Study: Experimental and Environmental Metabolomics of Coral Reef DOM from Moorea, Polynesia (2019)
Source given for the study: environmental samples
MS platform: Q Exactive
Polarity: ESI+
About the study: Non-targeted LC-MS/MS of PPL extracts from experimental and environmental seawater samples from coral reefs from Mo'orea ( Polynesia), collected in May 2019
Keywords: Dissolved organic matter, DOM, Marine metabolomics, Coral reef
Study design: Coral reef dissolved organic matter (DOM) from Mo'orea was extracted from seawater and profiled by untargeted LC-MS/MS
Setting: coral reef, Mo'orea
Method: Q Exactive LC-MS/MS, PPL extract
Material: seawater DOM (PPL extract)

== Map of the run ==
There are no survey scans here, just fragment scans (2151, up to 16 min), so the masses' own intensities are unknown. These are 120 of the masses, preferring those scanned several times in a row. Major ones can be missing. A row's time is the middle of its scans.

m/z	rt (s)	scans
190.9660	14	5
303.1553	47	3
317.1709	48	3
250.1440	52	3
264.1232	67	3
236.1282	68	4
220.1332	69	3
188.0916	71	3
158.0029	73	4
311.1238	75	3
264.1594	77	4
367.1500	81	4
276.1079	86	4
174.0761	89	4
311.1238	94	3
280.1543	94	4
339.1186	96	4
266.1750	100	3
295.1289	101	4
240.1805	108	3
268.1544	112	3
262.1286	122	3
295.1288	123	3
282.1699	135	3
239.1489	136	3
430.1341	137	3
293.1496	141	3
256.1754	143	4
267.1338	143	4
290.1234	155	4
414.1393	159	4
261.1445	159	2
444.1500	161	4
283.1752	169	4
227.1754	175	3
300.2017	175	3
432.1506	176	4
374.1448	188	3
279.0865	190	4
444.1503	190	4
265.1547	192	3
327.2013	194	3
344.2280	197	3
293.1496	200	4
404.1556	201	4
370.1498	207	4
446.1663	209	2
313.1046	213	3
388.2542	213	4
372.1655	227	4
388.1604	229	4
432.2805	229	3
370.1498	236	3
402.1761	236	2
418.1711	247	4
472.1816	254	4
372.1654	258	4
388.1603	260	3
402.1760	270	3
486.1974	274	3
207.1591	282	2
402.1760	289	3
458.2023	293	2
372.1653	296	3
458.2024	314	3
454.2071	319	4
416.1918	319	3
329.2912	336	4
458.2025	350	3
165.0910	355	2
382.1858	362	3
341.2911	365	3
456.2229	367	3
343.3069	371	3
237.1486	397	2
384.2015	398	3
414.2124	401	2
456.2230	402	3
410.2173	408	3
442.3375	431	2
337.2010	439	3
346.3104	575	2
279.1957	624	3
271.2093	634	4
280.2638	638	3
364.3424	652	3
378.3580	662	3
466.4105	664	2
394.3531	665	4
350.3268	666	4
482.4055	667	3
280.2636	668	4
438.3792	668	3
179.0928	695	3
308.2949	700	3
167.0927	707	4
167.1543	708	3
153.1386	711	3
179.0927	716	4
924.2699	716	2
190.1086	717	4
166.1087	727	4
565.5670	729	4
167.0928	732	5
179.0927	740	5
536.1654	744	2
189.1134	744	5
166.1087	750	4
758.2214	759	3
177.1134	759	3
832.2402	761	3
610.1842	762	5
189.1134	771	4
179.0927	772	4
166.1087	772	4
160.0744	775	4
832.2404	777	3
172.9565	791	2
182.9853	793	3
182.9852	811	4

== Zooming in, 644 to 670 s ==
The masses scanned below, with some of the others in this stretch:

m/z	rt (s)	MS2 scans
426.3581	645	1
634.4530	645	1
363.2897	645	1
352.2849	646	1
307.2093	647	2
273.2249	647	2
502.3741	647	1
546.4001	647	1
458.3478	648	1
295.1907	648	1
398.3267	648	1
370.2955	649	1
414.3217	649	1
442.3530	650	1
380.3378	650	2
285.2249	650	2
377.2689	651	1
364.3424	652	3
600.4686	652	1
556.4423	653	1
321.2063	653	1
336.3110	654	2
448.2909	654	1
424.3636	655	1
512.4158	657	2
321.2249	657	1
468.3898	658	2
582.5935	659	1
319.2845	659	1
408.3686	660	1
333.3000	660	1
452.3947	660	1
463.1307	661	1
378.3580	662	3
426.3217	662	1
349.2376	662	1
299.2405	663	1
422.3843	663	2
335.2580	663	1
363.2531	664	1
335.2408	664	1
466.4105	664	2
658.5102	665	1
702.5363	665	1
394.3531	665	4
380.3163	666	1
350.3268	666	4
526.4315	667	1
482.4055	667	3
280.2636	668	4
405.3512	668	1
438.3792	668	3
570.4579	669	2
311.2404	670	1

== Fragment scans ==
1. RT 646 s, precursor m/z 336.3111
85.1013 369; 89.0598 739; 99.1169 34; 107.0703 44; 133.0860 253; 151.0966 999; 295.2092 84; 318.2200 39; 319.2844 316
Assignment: Likely Triethylene Glycol Monododecyl Ether, CCCCCCCCCCCCOCCOCCOCCO or a close isomer (C18H38O4, [M+NH4]+). Likely class: Organooxygen compounds.
Annotated peaks:
319.2844: C18H39O4+
151.0966: C6H15O4+
107.0703: C4H11O3+
85.1013: C6H13+

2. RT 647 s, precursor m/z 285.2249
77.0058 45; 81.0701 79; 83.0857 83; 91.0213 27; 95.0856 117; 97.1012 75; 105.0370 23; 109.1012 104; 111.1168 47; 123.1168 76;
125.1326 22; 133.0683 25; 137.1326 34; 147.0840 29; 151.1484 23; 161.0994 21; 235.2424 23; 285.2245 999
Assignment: Ion C17H33OS+, likely [M+H]+ of C17H32OS; structure open.
Annotated peaks:
285.2245: C17H33OS+ precursor
235.2424: C17H31+
161.0994: C8H17OS+
151.1484: C11H19+
147.0840: C7H15OS+
137.1326: C10H17+
133.0683: C6H13OS+
125.1326: C9H17+
123.1168: C9H15+
111.1168: C8H15+
109.1012: C8H13+
105.0370: C4H9OS+
97.1012: C7H13+
95.0856: C7H11+
91.0213: C3H7OS+
83.0857: C6H11+
81.0701: C6H9+
77.0058: C2H5OS+

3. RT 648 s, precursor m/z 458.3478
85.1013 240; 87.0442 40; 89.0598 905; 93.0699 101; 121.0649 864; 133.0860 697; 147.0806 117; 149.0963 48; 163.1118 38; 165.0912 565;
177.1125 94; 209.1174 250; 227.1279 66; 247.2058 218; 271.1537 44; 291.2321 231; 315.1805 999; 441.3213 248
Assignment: Ion C25H48NO6+, likely [M+NH4]+ of C25H44O6; structure open. Likely class: Benzene and substituted derivatives.
Possible structures for C25H44O6 [M+NH4]+ (probability):
CCCCCCC(C)(C)c1ccc(OCCOCCOCCOCCOCCO)cc1: 0.28
CCCCCCCCCc1ccc(OCCOCCOCCOCCOCCO)cc1: 0.14
other: 0.58
Annotated peaks:
441.3213: C25H45O6+
315.1805: C16H27O6+
271.1537: C14H23O5+
247.2058: C17H27O+
227.1279: C12H19O4+
209.1174: C12H17O3+
165.0912: C10H13O2+
149.0963: C10H13O+
147.0806: C10H11O+
121.0649: C8H9O+
93.0699: C7H9+
85.1013: C6H13+

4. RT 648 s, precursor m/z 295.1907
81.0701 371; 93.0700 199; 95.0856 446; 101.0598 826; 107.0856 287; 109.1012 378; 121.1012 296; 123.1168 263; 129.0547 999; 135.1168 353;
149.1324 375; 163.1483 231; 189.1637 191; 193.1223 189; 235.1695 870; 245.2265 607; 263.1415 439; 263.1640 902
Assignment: Ion C17H27O4+, likely [M+H]+ of C17H26O4; structure open.
Annotated peaks:
263.1640: C16H23O3+
235.1695: C15H23O2+
193.1223: C12H17O2+
189.1637: C14H21+
163.1483: C12H19+
149.1324: C11H17+
135.1168: C10H15+
129.0547: C6H9O3+
123.1168: C9H15+
121.1012: C9H13+
109.1012: C8H13+
107.0856: C8H11+
101.0598: C5H9O2+
95.0856: C7H11+
93.0700: C7H9+
81.0701: C6H9+

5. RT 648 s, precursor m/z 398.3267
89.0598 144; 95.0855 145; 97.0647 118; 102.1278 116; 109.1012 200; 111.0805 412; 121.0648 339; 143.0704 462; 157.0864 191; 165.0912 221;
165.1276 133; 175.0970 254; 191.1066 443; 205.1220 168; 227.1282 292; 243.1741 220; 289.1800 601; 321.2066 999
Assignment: Ion C23H44NO4+, likely [M+NH4]+ of C23H40O4; structure open. A better scan would help confirm this.
Annotated peaks:
227.1282: C12H19O4+
205.1220: C13H17O2+
191.1066: C12H15O2+
175.0970: C8H15O4+
165.1276: C11H17O+
165.0912: C10H13O2+
157.0864: C8H13O3+
143.0704: C7H11O3+
121.0648: C8H9O+
111.0805: C7H11O+
109.1012: C8H13+
97.0647: C6H9O+
95.0855: C7H11+

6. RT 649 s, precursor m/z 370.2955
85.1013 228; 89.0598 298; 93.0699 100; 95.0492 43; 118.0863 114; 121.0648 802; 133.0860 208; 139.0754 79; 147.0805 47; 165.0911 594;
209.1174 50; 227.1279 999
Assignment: The ion is C21H40NO4+. Likely class: Phenol ethers.
Annotated peaks:
227.1279: C12H19O4+
165.0911: C10H13O2+
147.0805: C10H11O+
139.0754: C8H11O2+
121.0648: C8H9O+
95.0492: C6H7O+
93.0699: C7H9+
85.1013: C6H13+

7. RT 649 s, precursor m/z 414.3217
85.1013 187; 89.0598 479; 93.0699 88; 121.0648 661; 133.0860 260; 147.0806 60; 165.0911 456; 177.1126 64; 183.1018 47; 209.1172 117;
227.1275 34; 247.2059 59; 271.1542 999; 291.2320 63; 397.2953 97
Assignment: Ion C23H44NO5+, likely [M+NH4]+ of C23H40O5; structure open.
Annotated peaks:
397.2953: C23H41O5+
271.1542: C14H23O5+
209.1172: C12H17O3+
183.1018: C10H15O3+
165.0911: C10H13O2+
147.0806: C10H11O+
121.0648: C8H9O+
93.0699: C7H9+
85.1013: C6H13+

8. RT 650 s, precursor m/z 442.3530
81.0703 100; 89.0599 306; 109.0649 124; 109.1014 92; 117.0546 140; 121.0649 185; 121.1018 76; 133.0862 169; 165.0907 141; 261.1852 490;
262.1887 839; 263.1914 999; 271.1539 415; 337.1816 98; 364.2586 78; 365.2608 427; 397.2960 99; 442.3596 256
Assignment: Ion C25H48NO5+, likely [M+NH4]+ of C25H44O5; structure open. Some main peaks are unassigned, so the spectrum may be mixed.

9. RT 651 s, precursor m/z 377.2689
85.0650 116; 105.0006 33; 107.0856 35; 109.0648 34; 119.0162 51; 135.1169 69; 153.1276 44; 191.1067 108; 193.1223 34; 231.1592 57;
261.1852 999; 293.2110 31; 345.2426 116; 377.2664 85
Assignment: The ion is C23H37O4+.
Annotated peaks:
377.2664: C23H37O4+ precursor
345.2426: C22H33O3+
261.1852: C17H25O2+
231.1592: C12H23O4+
191.1067: C12H15O2+
153.1276: C10H17O+
135.1169: C10H15+
85.0650: C5H9O+

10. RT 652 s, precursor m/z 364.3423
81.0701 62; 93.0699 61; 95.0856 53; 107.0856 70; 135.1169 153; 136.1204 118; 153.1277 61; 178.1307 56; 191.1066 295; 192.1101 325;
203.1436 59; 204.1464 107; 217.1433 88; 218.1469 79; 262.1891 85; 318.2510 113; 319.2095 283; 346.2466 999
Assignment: Tentative composition C20H46NO4+. A better scan would help confirm this. Some main peaks are unassigned, so the spectrum may be mixed.

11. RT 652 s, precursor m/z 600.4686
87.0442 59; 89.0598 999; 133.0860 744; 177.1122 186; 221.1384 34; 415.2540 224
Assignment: Likely Polidocanol, CCCCCCCCCCCCOCCOCCOCCOCCOCCOCCOCCOCCOCCO or a close isomer (C30H62O10, [M+NH4]+). Likely class: Organooxygen compounds.
Annotated peaks:
415.2540: C18H39O10+
177.1122: C8H17O4+
133.0860: C6H13O3+
89.0598: C4H9O2+
87.0442: C4H7O2+

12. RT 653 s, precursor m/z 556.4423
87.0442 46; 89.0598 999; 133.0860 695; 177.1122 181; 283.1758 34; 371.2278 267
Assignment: Likely Octaethylene glycol monododecyl ether, CCCCCCCCCCCCOCCOCCOCCOCCOCCOCCOCCOCCO or a close isomer (C28H58O9, [M+NH4]+). Likely class: Organooxygen compounds.
Annotated peaks:
371.2278: C16H35O9+
177.1122: C8H17O4+
133.0860: C6H13O3+
89.0598: C4H9O2+
87.0442: C4H7O2+

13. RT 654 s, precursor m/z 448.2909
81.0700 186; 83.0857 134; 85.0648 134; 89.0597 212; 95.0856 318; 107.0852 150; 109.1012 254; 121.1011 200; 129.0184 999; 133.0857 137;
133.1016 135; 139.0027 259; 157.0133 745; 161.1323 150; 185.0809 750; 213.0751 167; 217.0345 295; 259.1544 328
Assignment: Tentative composition C22H42NO8+.
Annotated peaks:
259.1544: C13H23O5+
217.0345: C8H9O7+
213.0751: C10H13O5+
185.0809: C9H13O4+
161.1323: C12H17+
157.0133: C6H5O5+
133.1016: C10H13+
133.0857: C6H13O3+
129.0184: C5H5O4+
121.1011: C9H13+
109.1012: C8H13+
107.0852: C8H11+
95.0856: C7H11+
89.0597: C4H9O2+
85.0648: C5H9O+
83.0857: C6H11+
81.0700: C6H9+

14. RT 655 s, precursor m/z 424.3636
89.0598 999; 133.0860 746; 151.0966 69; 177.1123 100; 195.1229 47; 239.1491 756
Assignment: Likely Laureth-5, CCCCCCCCCCCCOCCOCCOCCOCCOCCO or a close isomer (C22H46O6, [M+NH4]+). Likely class: Organooxygen compounds.
Possible structures for C22H46O6 [M+NH4]+ (probability):
Laureth-5, CCCCCCCCCCCCOCCOCCOCCOCCOCCO: 0.49
CCCCCCCCCCC(C)OCCOCCOCCOCCOCCO: 0.17
CCCCCCCCCC(CC)OCCOCCOCCOCCOCCO: 0.09
CCCCCCCC(CCCC)OCCOCCOCCOCCOCCO: 0.04
other: 0.21
Annotated peaks:
239.1491: C10H23O6+
195.1229: C8H19O5+
151.0966: C6H15O4+

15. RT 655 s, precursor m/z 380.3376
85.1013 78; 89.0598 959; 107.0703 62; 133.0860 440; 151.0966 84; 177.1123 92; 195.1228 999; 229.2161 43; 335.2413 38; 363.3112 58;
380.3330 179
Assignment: [M+NH4]+ of C20H42O5; a weak lead is 3,6,9,12-Tetraoxatetracosan-1-ol, CCCCCCCCCCCCOCCOCCOCCOCCO or something close to it. Likely class: Organooxygen compounds.
Annotated peaks:
380.3330: C20H46NO5+ precursor
363.3112: C20H43O5+
195.1228: C8H19O5+
151.0966: C6H15O4+
107.0703: C4H11O3+
85.1013: C6H13+

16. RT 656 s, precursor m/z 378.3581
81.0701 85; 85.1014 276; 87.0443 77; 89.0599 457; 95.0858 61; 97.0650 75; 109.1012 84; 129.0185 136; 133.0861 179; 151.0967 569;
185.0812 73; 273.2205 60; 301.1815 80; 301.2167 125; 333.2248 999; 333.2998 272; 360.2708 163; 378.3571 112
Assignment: Tentative composition C21H48NO4+.
Annotated peaks:
378.3571: C21H48NO4+ precursor
333.2998: C19H41O4+
151.0967: C6H15O4+
109.1012: C8H13+
97.0650: C6H9O+
95.0858: C7H11+
87.0443: C4H7O2+
85.1014: C6H13+
81.0701: C6H9+

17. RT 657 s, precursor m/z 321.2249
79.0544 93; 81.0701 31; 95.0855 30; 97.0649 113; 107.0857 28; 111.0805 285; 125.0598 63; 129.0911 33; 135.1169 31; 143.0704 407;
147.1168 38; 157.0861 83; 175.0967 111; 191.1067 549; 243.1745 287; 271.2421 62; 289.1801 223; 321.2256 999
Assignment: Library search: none. No formula scored well. Small ions: 147.1168 C11H15+, 135.1169 C10H15+, 111.0805 C7H11O+, 107.0857 C8H11+, 97.0649 C6H9O+, 95.0855 C7H11+, 81.0701 C6H9+, 79.0544 C6H7+.

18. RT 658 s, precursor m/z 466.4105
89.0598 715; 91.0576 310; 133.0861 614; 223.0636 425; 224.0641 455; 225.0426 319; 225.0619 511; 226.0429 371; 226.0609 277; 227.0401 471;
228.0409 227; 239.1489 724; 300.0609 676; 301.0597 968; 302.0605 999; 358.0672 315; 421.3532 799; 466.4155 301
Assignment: The ion is C25H56NO6+. A better scan would help confirm this.

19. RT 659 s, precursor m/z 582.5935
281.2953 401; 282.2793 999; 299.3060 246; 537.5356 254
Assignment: Ion C36H76N3O2+, likely [M+NH4]+ of C36H72N2O2; structure open.
Possible structures for C36H72N2O2 [M+NH4]+ (probability):
N-[2-(hexadecanoylamino)ethyl]octadecanamide, CCCCCCCCCCCCCCCCCC(=O)NCCNC(=O)CCCCCCCCCCCCCCC: 0.62
other: 0.38
Annotated peaks:
537.5356: C34H69N2O2+
299.3060: C18H39N2O+
282.2793: C18H36NO+
281.2953: C18H37N2+

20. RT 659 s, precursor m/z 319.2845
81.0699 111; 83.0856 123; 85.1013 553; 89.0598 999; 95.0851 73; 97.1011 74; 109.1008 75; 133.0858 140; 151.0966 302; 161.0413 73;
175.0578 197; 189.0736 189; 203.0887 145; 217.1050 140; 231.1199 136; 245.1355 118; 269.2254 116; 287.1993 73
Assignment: [M+H]+ of C18H38O4; a weak lead is Triethylene Glycol Monododecyl Ether, CCCCCCCCCCCCOCCOCCOCCO or something close to it.
Annotated peaks:
151.0966: C6H15O4+
109.1008: C8H13+
97.1011: C7H13+
95.0851: C7H11+
85.1013: C6H13+
83.0856: C6H11+
81.0699: C6H9+

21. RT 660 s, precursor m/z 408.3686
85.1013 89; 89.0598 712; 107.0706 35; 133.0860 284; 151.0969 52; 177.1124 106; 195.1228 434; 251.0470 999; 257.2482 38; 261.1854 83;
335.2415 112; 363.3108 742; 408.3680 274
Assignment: Ion C22H50NO5+, likely [M+NH4]+ of C22H46O5; structure open.
Possible structures for C22H46O5 [M+NH4]+ (probability):
2-[2-[2-(2-tetradecoxyethoxy)ethoxy]ethoxy]ethanol, CCCCCCCCCCCCCCOCCOCCOCCOCCO: 0.29
other: 0.71
Annotated peaks:
408.3680: C22H50NO5+ precursor
363.3108: C20H43O5+
195.1228: C8H19O5+
151.0969: C6H15O4+
85.1013: C6H13+

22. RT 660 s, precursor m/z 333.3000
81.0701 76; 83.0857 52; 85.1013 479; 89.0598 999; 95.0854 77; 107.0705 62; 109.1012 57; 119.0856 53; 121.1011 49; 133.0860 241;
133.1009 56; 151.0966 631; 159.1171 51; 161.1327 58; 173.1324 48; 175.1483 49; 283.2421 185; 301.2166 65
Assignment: [M+H]+ of C19H40O4; a weak lead is 2-[2-(2-tridecoxyethoxy)ethoxy]ethanol, CCCCCCCCCCCCCOCCOCCOCCO or something close to it. Likely class: Organooxygen compounds.
Possible structures for C19H40O4 [M+H]+ (probability):
2-[2-(2-tridecoxyethoxy)ethoxy]ethanol, CCCCCCCCCCCCCOCCOCCOCCO: 0.18
other: 0.82
Annotated peaks:
175.1483: C13H19+
161.1327: C12H17+
151.0966: C6H15O4+
133.1009: C10H13+
121.1011: C9H13+
119.0856: C9H11+
109.1012: C8H13+
107.0705: C4H11O3+
95.0854: C7H11+
85.1013: C6H13+
83.0857: C6H11+
81.0701: C6H9+

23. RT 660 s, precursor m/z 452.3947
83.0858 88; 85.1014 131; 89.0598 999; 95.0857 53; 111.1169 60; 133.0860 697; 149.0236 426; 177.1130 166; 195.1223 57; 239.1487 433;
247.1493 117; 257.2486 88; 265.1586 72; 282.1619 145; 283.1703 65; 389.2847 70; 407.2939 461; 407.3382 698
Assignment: [M+NH4]+ of C24H50O6; a weak lead is CCCCCCCCCCCCCCOCCOCCOCCOCCOCCO or something close to it. Likely class: Organooxygen compounds.
Annotated peaks:
407.3382: C22H47O6+
239.1487: C10H23O6+
195.1223: C8H19O5+
111.1169: C8H15+
95.0857: C7H11+
85.1014: C6H13+
83.0858: C6H11+

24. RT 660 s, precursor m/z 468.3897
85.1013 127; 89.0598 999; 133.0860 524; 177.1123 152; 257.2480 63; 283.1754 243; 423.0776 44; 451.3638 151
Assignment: Ion C24H54NO7+, likely [M+NH4]+ of C24H50O7; structure open. Likely class: Organooxygen compounds.
Possible structures for C24H50O7 [M+NH4]+ (probability):
Hexaethylene glycol monododecyl ether, CCCCCCCCCCCCOCCOCCOCCOCCOCCOCCO: 0.38
CCCCCCCCCCC(C)OCCOCCOCCOCCOCCOCCO (in silico): 0.05
other: 0.57
Annotated peaks:
451.3638: C24H51O7+
283.1754: C12H27O7+
257.2480: C16H33O2+
85.1013: C6H13+

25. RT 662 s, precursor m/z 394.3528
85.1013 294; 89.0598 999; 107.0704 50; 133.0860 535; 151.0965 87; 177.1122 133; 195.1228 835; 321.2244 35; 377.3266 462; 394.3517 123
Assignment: Ion C21H48NO5+, likely [M+NH4]+ of C21H44O5; structure open. Likely class: Organooxygen compounds.
Possible structures for C21H44O5 [M+NH4]+ (probability):
2-[2-[2-(2-tridecoxyethoxy)ethoxy]ethoxy]ethanol, CCCCCCCCCCCCCOCCOCCOCCOCCO: 0.13
2-[2-[2-(2-tridecan-7-yloxyethoxy)ethoxy]ethoxy]ethanol, CCCCCCC(CCCCCC)OCCOCCOCCOCCO: 0.06
CCCCCCCCCCCC(C)OCCOCCOCCOCCO (in silico): 0.04
other: 0.77
Annotated peaks:
394.3517: C21H48NO5+ precursor
377.3266: C21H45O5+
195.1228: C8H19O5+
151.0965: C6H15O4+
107.0704: C4H11O3+
85.1013: C6H13+

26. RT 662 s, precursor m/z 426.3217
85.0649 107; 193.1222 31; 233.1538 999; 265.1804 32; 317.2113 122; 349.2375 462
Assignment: Tentative composition C24H44NO5+. A better scan would help confirm this.
Annotated peaks:
349.2375: C21H33O4+
233.1538: C15H21O2+
85.0649: C5H9O+

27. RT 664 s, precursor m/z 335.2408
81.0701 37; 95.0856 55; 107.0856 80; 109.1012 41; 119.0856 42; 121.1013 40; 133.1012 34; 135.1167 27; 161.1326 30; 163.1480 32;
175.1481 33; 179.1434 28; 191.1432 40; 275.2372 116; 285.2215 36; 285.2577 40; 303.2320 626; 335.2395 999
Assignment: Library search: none. No formula scored well. Small ions: 163.1480 C12H19+, 133.1012 C10H13+, 121.1013 C9H13+, 119.0856 C9H11+, 109.1012 C8H13+, 107.0856 C8H11+, 95.0856 C7H11+, 81.0701 C6H9+.

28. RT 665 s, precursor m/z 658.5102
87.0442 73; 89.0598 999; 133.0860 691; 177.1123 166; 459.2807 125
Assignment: Ion C33H72NO11+, likely [M+NH4]+ of C33H68O11; structure open. Likely class: Organooxygen compounds.
Possible structures for C33H68O11 [M+NH4]+ (probability):
C13-Alcohol-10-ethoxylate, CCCCCCCCCCCCCOCCOCCOCCOCCOCCOCCOCCOCCOCCOCCO: 0.23
CCCCCCCCCCCC(C)OCCOCCOCCOCCOCCOCCOCCOCCOCCOCCO: 0.20
CC(C)CCCCCCCCCCOCCOCCOCCOCCOCCOCCOCCOCCOCCOCCO: 0.05
other: 0.52
Annotated peaks:
459.2807: C20H43O11+
177.1123: C8H17O4+
133.0860: C6H13O3+
89.0598: C4H9O2+
87.0442: C4H7O2+

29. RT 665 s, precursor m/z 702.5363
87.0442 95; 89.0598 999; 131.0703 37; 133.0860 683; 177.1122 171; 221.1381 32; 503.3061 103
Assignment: Tentative composition C35H76NO12+.
Possible structures for C35H72O12 [M+NH4]+ (probability):
CCCCCCCCCCCCCOCCOCCOCCOCCOCCOCCOCCOCCOCCOCCOCCO: 0.41
other: 0.59
Annotated peaks:
503.3061: C22H47O12+
177.1122: C8H17O4+
133.0860: C6H13O3+
89.0598: C4H9O2+
87.0442: C4H7O2+

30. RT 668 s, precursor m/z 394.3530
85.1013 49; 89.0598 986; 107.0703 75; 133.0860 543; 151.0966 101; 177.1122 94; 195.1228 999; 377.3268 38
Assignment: Ion C21H48NO5+, likely [M+NH4]+ of C21H44O5; structure open. Likely class: Organooxygen compounds.
Possible structures for C21H44O5 [M+NH4]+ (probability):
2-[2-[2-(2-tridecoxyethoxy)ethoxy]ethoxy]ethanol, CCCCCCCCCCCCCOCCOCCOCCOCCO: 0.13
2-[2-[2-(2-tridecan-7-yloxyethoxy)ethoxy]ethoxy]ethanol, CCCCCCC(CCCCCC)OCCOCCOCCOCCO: 0.06
CCCCCCCCCCCC(C)OCCOCCOCCOCCO (in silico): 0.04
other: 0.77
Annotated peaks:
195.1228: C8H19O5+
151.0966: C6H15O4+
107.0703: C4H11O3+
85.1013: C6H13+

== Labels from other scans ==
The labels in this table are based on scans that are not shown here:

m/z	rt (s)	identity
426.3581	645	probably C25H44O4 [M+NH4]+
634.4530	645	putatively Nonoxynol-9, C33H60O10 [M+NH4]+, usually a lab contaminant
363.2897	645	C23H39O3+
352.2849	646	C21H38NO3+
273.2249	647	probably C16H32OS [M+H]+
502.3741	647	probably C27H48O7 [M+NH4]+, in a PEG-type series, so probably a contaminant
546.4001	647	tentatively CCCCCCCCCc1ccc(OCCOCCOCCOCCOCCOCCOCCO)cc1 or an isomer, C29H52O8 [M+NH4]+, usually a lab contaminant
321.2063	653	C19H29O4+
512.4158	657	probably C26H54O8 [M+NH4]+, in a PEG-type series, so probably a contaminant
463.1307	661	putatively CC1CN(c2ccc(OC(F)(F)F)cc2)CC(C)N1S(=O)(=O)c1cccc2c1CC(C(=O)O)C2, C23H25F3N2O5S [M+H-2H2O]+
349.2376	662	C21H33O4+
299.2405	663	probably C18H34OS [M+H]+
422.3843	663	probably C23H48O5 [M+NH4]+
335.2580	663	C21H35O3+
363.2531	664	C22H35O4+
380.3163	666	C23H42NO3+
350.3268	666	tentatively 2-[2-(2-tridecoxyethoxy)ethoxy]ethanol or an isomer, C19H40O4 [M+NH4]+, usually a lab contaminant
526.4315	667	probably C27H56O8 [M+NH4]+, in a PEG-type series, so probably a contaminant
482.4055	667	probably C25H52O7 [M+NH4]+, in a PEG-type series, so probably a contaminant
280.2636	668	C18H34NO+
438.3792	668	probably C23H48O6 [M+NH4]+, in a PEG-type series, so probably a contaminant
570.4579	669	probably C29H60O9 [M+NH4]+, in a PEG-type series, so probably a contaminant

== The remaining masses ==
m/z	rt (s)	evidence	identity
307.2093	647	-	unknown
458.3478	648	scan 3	probably C25H44O6 [M+NH4]+, in a PEG-type series, so probably a contaminant
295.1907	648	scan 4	probably C17H26O4 [M+H]+
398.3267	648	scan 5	probably C23H40O4 [M+NH4]+
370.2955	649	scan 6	C21H40NO4+, in a PEG-type series, so probably a contaminant
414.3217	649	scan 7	probably C23H40O5 [M+NH4]+, in a PEG-type series, so probably a contaminant
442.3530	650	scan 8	probably C25H44O5 [M+NH4]+ (the spectrum may be mixed)
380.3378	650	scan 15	tentatively 3,6,9,12-Tetraoxatetracosan-1-ol or an isomer, C20H42O5 [M+NH4]+, usually a lab contaminant
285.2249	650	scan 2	probably C17H32OS [M+H]+
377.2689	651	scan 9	C23H37O4+
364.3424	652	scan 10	tentatively C20H46NO4+ (the spectrum may be mixed), in a PEG-type series, so probably a contaminant
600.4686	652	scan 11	likely Polidocanol or an isomer, C30H62O10 [M+NH4]+, usually a lab contaminant
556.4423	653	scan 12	likely Octaethylene glycol monododecyl ether or an isomer, C28H58O9 [M+NH4]+, usually a lab contaminant
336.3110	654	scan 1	likely Triethylene Glycol Monododecyl Ether or an isomer, C18H38O4 [M+NH4]+, usually a lab contaminant
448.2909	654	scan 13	tentatively C22H42NO8+
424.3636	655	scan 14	likely Laureth-5 or an isomer, C22H46O6 [M+NH4]+, usually a lab contaminant
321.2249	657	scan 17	unknown
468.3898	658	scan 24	probably C24H50O7 [M+NH4]+, in a PEG-type series, so probably a contaminant
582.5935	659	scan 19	probably C36H72N2O2 [M+NH4]+
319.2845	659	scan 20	tentatively Triethylene Glycol Monododecyl Ether or an isomer, C18H38O4 [M+H]+, usually a lab contaminant
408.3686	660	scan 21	probably C22H46O5 [M+NH4]+, in a PEG-type series, so probably a contaminant
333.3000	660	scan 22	tentatively 2-[2-(2-tridecoxyethoxy)ethoxy]ethanol or an isomer, C19H40O4 [M+H]+, usually a lab contaminant
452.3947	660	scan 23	tentatively CCCCCCCCCCCCCCOCCOCCOCCOCCOCCO or an isomer, C24H50O6 [M+NH4]+, usually a lab contaminant
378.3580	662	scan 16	tentatively C21H48NO4+
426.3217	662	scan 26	tentatively C24H44NO5+
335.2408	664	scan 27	unknown
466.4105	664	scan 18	probably C25H56NO6+
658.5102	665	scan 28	probably C33H68O11 [M+NH4]+
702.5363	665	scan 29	tentatively C35H76NO12+
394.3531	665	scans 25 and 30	probably C21H44O5 [M+NH4]+, in a PEG-type series, so probably a contaminant
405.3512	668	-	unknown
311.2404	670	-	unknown